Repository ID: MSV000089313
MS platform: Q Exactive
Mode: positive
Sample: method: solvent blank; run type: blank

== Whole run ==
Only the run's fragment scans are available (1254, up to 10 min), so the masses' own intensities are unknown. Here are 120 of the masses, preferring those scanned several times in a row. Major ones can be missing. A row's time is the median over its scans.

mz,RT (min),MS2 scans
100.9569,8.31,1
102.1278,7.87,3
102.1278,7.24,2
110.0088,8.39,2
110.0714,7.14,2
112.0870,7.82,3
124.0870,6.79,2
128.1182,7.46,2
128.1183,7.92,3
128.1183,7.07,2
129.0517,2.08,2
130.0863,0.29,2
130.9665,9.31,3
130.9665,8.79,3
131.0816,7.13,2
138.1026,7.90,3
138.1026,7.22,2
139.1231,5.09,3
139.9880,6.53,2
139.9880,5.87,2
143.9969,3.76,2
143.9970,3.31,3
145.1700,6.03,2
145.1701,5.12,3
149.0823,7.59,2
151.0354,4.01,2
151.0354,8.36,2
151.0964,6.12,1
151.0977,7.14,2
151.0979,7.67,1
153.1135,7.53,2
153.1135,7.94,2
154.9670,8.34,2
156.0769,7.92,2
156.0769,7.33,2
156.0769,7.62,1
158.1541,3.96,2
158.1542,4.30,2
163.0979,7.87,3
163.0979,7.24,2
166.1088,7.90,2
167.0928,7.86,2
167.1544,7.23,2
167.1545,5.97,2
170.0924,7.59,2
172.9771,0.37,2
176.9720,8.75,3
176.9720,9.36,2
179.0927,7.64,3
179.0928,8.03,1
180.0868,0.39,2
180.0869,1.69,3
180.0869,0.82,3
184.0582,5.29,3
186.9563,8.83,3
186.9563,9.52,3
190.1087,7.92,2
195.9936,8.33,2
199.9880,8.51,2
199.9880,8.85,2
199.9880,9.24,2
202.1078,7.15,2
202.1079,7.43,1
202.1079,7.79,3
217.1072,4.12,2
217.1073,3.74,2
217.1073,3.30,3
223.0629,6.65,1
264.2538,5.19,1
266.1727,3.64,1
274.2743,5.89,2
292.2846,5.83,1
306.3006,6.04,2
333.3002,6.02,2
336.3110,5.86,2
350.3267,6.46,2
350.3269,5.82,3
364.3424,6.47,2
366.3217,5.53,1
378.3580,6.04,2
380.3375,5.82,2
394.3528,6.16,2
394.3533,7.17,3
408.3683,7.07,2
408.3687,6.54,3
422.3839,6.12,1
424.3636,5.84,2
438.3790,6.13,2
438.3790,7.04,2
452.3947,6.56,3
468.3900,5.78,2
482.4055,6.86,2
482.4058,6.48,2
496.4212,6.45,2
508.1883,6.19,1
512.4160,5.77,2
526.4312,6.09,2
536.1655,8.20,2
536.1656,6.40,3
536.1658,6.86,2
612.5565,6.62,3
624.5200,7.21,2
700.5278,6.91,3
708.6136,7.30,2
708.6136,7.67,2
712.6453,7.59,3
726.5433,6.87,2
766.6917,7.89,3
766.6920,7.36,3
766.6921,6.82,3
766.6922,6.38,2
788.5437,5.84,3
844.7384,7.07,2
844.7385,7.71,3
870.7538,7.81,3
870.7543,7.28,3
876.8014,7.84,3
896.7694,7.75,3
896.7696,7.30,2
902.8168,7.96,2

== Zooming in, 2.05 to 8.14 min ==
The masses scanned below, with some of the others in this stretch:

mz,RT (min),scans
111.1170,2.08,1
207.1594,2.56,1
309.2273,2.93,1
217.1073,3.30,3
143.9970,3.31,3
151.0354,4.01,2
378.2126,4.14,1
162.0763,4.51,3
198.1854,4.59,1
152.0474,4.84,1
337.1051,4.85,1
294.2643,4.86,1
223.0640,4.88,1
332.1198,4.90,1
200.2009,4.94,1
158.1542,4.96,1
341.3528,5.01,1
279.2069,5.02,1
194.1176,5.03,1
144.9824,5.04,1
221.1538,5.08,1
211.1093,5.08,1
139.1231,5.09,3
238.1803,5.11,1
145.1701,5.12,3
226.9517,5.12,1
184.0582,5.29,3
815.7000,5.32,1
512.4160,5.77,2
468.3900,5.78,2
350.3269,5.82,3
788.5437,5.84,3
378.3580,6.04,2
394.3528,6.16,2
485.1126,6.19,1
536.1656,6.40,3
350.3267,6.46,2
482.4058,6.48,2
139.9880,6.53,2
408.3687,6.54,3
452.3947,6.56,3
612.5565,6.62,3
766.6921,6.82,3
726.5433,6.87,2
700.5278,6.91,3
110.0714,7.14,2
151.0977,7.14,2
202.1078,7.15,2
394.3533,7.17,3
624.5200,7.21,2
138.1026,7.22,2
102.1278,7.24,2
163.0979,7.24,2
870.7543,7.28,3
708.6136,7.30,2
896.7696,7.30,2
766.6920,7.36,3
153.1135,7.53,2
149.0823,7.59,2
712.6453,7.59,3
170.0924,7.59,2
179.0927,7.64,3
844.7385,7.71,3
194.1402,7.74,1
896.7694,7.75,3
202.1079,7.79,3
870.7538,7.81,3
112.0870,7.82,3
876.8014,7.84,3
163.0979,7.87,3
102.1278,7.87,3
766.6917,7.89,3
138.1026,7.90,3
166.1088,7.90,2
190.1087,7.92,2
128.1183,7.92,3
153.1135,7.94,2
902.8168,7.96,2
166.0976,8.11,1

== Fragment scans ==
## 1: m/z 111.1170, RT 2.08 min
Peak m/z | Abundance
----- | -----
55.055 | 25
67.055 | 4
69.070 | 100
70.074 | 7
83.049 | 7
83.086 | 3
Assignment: Ion formula C8H15+; adduct and structure open.
Annotated peaks:
m/z 55.055 C4H7+
m/z 67.055 C5H7+
m/z 69.070 C5H9+

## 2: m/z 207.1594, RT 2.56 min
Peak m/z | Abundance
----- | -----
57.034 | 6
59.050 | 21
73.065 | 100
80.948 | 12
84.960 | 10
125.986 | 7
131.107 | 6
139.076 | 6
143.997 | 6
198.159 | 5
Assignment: Ion C10H23O4+, likely [M+H]+ of C10H22O4; structure open.
Annotated peaks:
m/z 57.034 C3H5O+
m/z 59.050 C3H7O+
m/z 73.065 C4H9O+
m/z 131.107 C7H15O2+
Ranked candidates for C10H22O4 [M+H]+:
0.48 COCC(C)OCC(C)OCC(C)O
0.11 2-[2-(2-methoxypropoxy)propoxy]propan-1-ol, COC(C)COC(C)COC(C)CO
0.04 2-[1-(1-methoxypropan-2-yloxy)propan-2-yloxy]propan-1-ol, COCC(C)OCC(C)OC(C)CO
0.04 1-[1-(2-methoxypropoxy)propan-2-yloxy]propan-2-ol, COC(C)COCC(C)OCC(C)O
0.33 none of these

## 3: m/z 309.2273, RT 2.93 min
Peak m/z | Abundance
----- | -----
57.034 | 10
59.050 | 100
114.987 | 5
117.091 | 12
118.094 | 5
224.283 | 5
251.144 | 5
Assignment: Ion C15H33O6+, likely [M+H]+ of C15H32O6; structure open.
Annotated peaks:
m/z 57.034 C3H5O+
m/z 59.050 C3H7O+
m/z 117.091 C6H13O2+
Ranked candidates for C15H32O6 [M+H]+:
0.28 PPG (5), CC(O)COC(C)COC(C)COC(C)COC(C)CO
0.08 CC(O)COCC(C)OC(C)COCC(C)OC(C)CO
0.04 CC(O)COC(C)COCC(C)OCC(C)OCC(C)O
0.03 OCCCOCCCOCCCOCCCOCCCO
0.57 none of these

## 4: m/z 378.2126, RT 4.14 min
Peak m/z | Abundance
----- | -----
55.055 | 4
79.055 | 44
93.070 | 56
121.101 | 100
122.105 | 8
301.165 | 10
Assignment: Ion C17H32NO8+, likely [M+NH4]+ of C17H28O8; structure open.
Annotated peaks:
m/z 79.055 C6H7+
m/z 93.070 C7H9+
m/z 121.101 C9H13+
m/z 301.165 C15H25O6+
Ranked candidates for C17H28O8 [M+NH4]+:
0.21 4,6,8-triacetyloxynonan-2-yl acetate, CC(=O)OC(C)CC(CC(CC(C)OC(C)=O)OC(C)=O)OC(C)=O
0.14 [5-acetyloxy-3,3-bis(2-acetyloxyethyl)pentyl] acetate, CC(=O)OCCC(CCOC(C)=O)(CCOC(C)=O)CCOC(C)=O
0.06 [(2R,3R,4R,5S)-3,4,5-triacetyloxynonan-2-yl] acetate, CCCCC(OC(C)=O)C(OC(C)=O)C(OC(C)=O)C(C)OC(C)=O
0.59 none of these

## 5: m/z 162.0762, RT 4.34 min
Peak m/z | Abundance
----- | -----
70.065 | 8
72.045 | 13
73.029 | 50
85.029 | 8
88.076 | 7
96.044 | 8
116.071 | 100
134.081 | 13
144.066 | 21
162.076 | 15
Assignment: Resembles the [M+H]+ spectrum of 5-aminolevulinic acid (NCC(=O)CCC(=O)O, m/z 132.0655); the precursor differs by +CH2O. Formula C6H11NO4, [M+H]+. Treat the relationship as a lead only.
Annotated peaks:
m/z 70.065 C4H8N+
m/z 72.045 C3H6NO+
m/z 73.029 C3H5O2+
m/z 85.029 C4H5O2+
m/z 88.076 C4H10NO+
m/z 96.044 C5H6NO+
m/z 116.071 C5H10NO2+
m/z 144.066 C6H10NO3+
m/z 162.076 C6H12NO4+ (precursor)

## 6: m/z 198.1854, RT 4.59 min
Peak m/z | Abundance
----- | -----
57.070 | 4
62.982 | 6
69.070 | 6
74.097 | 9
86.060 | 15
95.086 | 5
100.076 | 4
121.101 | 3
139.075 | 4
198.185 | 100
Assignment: Ion formula C12H24NO+; adduct and structure open.
Annotated peaks:
m/z 57.070 C4H9+
m/z 69.070 C5H9+
m/z 74.097 C4H12N+
m/z 86.060 C4H8NO+
m/z 95.086 C7H11+
m/z 100.076 C5H10NO+
m/z 121.101 C9H13+
m/z 198.185 C12H24NO+ (precursor)

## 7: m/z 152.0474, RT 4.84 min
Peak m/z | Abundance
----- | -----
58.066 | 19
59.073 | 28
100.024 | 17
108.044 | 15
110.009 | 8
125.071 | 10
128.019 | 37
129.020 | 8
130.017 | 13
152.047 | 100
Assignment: Ion formula C6H11KNO+; adduct and structure open. This ion alone may not settle the call.

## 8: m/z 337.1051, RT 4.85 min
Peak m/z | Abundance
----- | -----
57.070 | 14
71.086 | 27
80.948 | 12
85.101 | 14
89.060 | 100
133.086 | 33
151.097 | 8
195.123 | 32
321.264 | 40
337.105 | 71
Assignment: Likely Diethylene glycol dibenzoate, O=C(OCCOCCOC(=O)c1ccccc1)c1ccccc1 (C18H18O5, [M+Na]+). This ion alone may not settle the call.
Annotated peaks:
m/z 57.070 C4H9+
m/z 71.086 C5H11+
m/z 85.101 C6H13+
m/z 337.105 C18H18NaO5+ (precursor)

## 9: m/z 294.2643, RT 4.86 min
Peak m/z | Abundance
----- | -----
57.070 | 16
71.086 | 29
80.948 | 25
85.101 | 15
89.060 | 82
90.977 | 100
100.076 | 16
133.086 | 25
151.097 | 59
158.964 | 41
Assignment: Ion C15H36NO4+, likely [M+NH4]+ of C15H32O4; structure open.
Annotated peaks:
m/z 57.070 C4H9+
m/z 71.086 C5H11+
m/z 85.101 C6H13+
m/z 151.097 C6H15O4+
Ranked candidates for C15H32O4 [M+NH4]+:
0.44 2-[2-(2-nonoxyethoxy)ethoxy]ethanol, CCCCCCCCCOCCOCCOCCO
0.03 2-[2-[2-(7-methyloctoxy)ethoxy]ethoxy]ethanol, CC(C)CCCCCCOCCOCCOCCO
0.03 2-[2-[2-(6-methyloctoxy)ethoxy]ethoxy]ethanol, CCC(C)CCCCCOCCOCCOCCO
0.03 2-[2-[2-(2-methyloctoxy)ethoxy]ethoxy]ethanol, CCCCCCC(C)COCCOCCOCCO
0.47 none of these

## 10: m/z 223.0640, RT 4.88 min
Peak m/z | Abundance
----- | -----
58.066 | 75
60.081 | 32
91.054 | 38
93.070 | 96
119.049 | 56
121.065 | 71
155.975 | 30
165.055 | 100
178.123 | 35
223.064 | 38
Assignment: Low-mass fragments fit 121.065 C8H9O+, 93.070 C7H9+, 91.054 C7H7+, 58.066 C3H8N+. Often a marker: 91.054 (benzyl or tropylium); isomers are possible.

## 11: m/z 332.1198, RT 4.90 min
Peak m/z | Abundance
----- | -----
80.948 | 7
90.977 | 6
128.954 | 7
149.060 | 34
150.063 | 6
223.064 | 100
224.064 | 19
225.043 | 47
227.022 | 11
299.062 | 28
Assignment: Likely siloxane background ion.

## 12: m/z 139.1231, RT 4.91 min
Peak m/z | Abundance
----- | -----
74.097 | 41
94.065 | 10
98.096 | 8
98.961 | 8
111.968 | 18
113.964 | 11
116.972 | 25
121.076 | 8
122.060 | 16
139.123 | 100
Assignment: Ion formula probably C8H15N2+.

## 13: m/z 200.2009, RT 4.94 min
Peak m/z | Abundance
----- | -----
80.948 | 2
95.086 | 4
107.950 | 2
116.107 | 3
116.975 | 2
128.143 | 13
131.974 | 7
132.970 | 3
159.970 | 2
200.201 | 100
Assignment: Ion C12H26NO+, likely [M+H]+ of C12H25NO; structure open.

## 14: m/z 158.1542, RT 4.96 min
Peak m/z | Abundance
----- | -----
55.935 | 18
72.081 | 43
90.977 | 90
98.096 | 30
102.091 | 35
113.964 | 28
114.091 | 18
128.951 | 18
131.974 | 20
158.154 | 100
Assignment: Ion C9H20NO+, likely [M+H]+ of C9H19NO; structure open.

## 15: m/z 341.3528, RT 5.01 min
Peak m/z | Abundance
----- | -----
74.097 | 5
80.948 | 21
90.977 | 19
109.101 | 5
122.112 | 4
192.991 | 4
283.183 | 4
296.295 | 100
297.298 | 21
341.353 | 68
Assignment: Ion C21H45N2O+, likely [M+H]+ of C21H44N2O; structure open.
Annotated peaks:
m/z 74.097 C4H12N+
m/z 109.101 C8H13+
m/z 296.295 C19H38NO+
m/z 341.353 C21H45N2O+ (precursor)
Ranked candidates for C21H44N2O [M+H]+:
0.45 N-[3-(dimethylamino)propyl]hexadecanamide, CCCCCCCCCCCCCCCC(=O)NCCCN(C)C
0.08 N-[2-(dimethylamino)ethyl]heptadecanamide, CCCCCCCCCCCCCCCCC(=O)NCCN(C)C
0.47 none of these

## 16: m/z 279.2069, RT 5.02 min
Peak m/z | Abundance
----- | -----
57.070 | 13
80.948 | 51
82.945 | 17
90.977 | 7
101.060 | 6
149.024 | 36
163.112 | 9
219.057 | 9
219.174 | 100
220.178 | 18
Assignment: Ion formula C16H27N2O2+; adduct and structure open. A better scan would help confirm this.

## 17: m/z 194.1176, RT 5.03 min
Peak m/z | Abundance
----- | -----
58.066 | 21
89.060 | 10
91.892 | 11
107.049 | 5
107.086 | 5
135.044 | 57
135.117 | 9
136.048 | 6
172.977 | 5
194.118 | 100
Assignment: Ion formula probably C11H16NO2+.
Annotated peaks:
m/z 58.066 C3H8N+
m/z 107.049 C7H7O+
m/z 107.086 C8H11+
m/z 135.044 C8H7O2+
m/z 135.117 C10H15+
m/z 194.118 C11H16NO2+ (precursor)
Ranked candidates for C11H16NO2 [M]+:
0.42 (3-carboxyphenyl)methyl-trimethylazanium, C[N+](C)(C)Cc1cccc(C(=O)O)c1
0.05 (4-carboxyphenyl)methyl-trimethylazanium, C[N+](C)(C)Cc1ccc(C(=O)O)cc1
0.53 none of these

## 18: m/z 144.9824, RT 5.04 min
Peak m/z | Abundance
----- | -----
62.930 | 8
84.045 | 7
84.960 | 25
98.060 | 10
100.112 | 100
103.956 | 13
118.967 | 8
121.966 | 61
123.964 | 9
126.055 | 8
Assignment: Likely inorganic or metal-containing ion. A better scan would help confirm this.

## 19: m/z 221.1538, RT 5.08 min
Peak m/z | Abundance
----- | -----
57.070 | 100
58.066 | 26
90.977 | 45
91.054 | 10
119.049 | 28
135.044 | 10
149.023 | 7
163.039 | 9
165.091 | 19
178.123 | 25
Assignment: Likely 2,6-Di-tert-butyl-1,4-benzoquinone, CC(C)(C)C1=CC(=O)C=C(C(C)(C)C)C1=O (C14H20O2, [M+H]+).
Annotated peaks:
m/z 57.070 C4H9+ (*C(C)(C)C)
m/z 91.054 C7H7+
m/z 119.049 C8H7O+
m/z 135.044 C8H7O2+
m/z 165.091 C10H13O2+ (*C1=CC(=O)C=C(C(C)(C)C)C1=O)
Ranked candidates for C14H20O2 [M+H]+:
0.82 2,6-Di-tert-butyl-1,4-benzoquinone, CC(C)(C)C1=CC(=O)C=C(C(C)(C)C)C1=O
0.07 CC(C)(C)C1=CC(=O)C(C(C)(C)C)=CC1=O
0.11 none of these

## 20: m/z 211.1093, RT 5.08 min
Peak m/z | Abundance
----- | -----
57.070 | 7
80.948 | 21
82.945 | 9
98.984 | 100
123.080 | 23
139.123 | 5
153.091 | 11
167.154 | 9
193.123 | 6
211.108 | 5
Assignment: Tentatively Di-n-butyl phosphate, CCCCOP(=O)(O)OCCCC or a related isomer (C8H19O4P, [M+H]+). A better scan would help confirm this.
Annotated peaks:
m/z 57.070 C4H9+
m/z 98.984 H4O4P+
m/z 123.080 C8H11O+
m/z 211.108 C8H20O4P+ (precursor)
Ranked candidates for C8H19O4P [M+H]+:
0.37 Di-n-butyl phosphate, CCCCOP(=O)(O)OCCCC
0.07 2-Ethylhexyl dihydrogen phosphate, CCCCC(CC)COP(=O)(O)O
0.05 Octyl dihydrogen phosphate, CCCCCCCCOP(=O)(O)O
0.51 none of these

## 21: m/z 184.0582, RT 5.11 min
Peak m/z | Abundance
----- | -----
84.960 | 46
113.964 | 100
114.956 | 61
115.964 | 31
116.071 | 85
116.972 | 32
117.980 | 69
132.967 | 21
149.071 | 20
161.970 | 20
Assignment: Ion formula probably C6H11NNaO4+. A better scan would help confirm this. Some main peaks are unassigned, so the spectrum may be mixed.

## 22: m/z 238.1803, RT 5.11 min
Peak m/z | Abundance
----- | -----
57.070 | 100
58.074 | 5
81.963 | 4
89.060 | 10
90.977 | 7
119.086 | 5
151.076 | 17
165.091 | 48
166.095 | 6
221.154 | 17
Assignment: Comes out with scan 19, and together they fit one molecule, C14H20O2, as [M+H]+ there and [M+NH4]+ here. So this ion is probably C14H24NO2+.
Annotated peaks:
m/z 57.070 C4H9+
m/z 119.086 C9H11+
m/z 151.076 C9H11O2+
m/z 165.091 C10H13O2+
m/z 221.154 C14H21O2+

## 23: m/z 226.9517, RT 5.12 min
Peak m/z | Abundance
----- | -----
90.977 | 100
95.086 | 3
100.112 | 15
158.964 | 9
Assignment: Likely salt cluster ion.

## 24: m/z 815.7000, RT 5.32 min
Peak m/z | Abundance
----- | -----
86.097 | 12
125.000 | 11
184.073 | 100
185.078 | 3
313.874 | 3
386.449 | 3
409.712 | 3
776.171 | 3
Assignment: [M+H]+ of SM 42:1;O2, C47H95N2O6P (rule-based lipid annotation).
Annotated peaks:
m/z 86.097 C5H12N+
m/z 125.000 C2H6O4P+
m/z 184.073 C5H15NO4P+

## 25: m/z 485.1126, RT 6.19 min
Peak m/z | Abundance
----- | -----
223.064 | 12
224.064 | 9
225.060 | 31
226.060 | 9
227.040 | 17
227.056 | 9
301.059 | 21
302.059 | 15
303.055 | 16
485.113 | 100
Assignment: Likely siloxane background ion.

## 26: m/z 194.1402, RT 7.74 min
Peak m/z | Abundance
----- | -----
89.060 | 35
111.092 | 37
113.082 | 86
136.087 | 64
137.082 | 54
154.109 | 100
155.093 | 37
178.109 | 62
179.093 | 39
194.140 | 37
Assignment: Ion formula probably C9H16N5+.
Annotated peaks:
m/z 111.092 C6H11N2+
m/z 113.082 C4H9N4+
m/z 136.087 C7H10N3+
m/z 137.082 C6H9N4+
m/z 154.109 C6H12N5+
m/z 178.109 C8H12N5+
m/z 194.140 C9H16N5+ (precursor)

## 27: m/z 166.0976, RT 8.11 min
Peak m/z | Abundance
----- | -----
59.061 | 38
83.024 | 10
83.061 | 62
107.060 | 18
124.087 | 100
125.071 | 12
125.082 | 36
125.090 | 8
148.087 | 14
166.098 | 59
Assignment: Ion C8H12N3O+, likely [M+H]+ of C8H11N3O; structure open.
Annotated peaks:
m/z 59.061 C2H7N2+
m/z 83.024 C3H3N2O+
m/z 83.061 C4H7N2+
m/z 107.060 C6H7N2+
m/z 124.087 C6H10N3+
m/z 125.071 C6H9N2O+
m/z 148.087 C8H10N3+
m/z 166.098 C8H12N3O+ (precursor)
Ranked candidates for C8H11N3O [M+H]+:
0.09 N-(2,5-dimethylpyrimidin-4-yl)acetamide, CC(=O)Nc1nc(C)ncc1C (in silico)
0.04 CC(=O)Nc1cnc(C)nc1C (in silico)
0.04 CC(=O)Nc1nc(C)cnc1C (in silico)
0.83 none of these

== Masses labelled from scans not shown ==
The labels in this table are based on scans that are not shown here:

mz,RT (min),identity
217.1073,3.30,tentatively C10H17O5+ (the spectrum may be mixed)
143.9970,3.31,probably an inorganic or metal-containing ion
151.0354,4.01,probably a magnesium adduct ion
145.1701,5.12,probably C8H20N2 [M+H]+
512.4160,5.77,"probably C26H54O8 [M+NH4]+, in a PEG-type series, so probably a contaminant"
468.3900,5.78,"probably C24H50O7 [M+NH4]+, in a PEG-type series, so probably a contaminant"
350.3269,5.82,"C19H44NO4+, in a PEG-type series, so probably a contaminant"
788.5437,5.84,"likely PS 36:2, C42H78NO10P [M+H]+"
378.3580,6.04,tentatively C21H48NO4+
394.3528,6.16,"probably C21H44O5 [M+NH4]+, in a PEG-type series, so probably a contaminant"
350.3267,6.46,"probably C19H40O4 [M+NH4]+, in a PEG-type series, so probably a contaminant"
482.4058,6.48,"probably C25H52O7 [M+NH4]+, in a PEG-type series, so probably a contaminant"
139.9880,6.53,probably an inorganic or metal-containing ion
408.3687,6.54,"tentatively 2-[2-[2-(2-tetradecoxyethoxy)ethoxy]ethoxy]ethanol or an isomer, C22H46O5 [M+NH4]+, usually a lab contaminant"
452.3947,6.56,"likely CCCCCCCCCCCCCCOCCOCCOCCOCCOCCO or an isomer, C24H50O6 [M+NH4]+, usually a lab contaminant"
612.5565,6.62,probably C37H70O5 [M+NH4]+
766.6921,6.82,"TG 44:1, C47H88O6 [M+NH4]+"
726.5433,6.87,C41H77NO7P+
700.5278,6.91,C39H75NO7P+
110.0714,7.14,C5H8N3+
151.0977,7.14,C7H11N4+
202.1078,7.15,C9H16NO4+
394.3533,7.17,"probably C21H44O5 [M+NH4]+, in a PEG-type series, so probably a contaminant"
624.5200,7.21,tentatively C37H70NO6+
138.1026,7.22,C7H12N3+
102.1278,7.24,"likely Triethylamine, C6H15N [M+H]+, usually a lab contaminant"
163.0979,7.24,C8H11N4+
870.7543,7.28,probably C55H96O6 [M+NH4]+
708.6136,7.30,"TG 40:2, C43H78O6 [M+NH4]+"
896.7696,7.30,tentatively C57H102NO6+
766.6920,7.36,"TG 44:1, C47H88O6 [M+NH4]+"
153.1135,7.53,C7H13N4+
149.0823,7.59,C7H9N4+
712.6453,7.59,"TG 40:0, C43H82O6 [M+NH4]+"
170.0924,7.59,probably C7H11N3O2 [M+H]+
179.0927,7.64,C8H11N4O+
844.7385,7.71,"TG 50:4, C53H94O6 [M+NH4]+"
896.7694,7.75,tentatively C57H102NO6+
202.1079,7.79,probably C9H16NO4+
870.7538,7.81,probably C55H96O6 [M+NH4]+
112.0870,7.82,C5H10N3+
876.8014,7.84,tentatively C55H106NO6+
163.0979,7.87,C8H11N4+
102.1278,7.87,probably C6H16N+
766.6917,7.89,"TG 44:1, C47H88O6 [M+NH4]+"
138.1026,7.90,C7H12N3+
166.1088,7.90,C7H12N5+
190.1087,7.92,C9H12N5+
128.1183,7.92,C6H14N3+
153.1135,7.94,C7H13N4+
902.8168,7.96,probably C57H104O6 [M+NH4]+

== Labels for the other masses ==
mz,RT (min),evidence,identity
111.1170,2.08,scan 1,C8H15+
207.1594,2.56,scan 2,probably C10H22O4 [M+H]+
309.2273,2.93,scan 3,probably C15H32O6 [M+H]+
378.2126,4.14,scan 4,probably C17H28O8 [M+NH4]+
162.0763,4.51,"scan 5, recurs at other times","probably C6H11NO4 [M+H]+ (perhaps background, or a peak's tail)"
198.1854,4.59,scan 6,C12H24NO+
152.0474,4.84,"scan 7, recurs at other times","probably C6H11KNO+ (perhaps background, or a peak's tail)"
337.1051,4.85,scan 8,"likely Diethylene glycol dibenzoate, C18H18O5 [M+Na]+, usually a lab contaminant"
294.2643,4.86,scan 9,probably C15H32O4 [M+NH4]+
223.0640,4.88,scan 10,unknown
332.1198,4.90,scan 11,probably a siloxane background ion
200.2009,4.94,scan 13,probably C12H25NO [M+H]+
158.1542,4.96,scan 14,probably C9H19NO [M+H]+
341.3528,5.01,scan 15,probably C21H44N2O [M+H]+
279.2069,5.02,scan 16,probably C16H27N2O2+
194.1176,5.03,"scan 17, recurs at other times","tentatively C11H16NO2+ (perhaps background, or a peak's tail)"
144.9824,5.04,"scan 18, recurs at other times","probably an inorganic or metal-containing ion (perhaps background, or a peak's tail)"
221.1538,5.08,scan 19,"likely 2,6-Di-tert-butyl-1,4-benzoquinone, C14H20O2 [M+H]+, usually a lab contaminant"
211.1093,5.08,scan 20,"tentatively Di-n-butyl phosphate or an isomer, C8H19O4P [M+H]+, usually a lab contaminant"
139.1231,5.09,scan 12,tentatively C8H15N2+
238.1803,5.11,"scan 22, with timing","probably [M+NH4]+ of the molecule that gives 221.1538 (likely 2,6-Di-tert-butyl-1,4-benzoquinone), usually a lab contaminant"
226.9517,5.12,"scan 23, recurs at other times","probably a salt cluster ion (perhaps background, or a peak's tail)"
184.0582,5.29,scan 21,tentatively C6H11NNaO4+ (the spectrum may be mixed)
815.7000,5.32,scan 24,"SM 42:1;O2, C47H95N2O6P [M+H]+"
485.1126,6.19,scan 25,probably a siloxane background ion
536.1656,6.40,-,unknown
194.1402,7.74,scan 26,tentatively C9H16N5+
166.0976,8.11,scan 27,probably C8H11N3O [M+H]+

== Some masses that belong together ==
- At 5.08 min, 2 masses probably come from one molecule, likely 2,6-Di-tert-butyl-1,4-benzoquinone (C14H20O2), usually a lab contaminant: 221.1538 [M+H]+ and 238.1803 [M+NH4]+.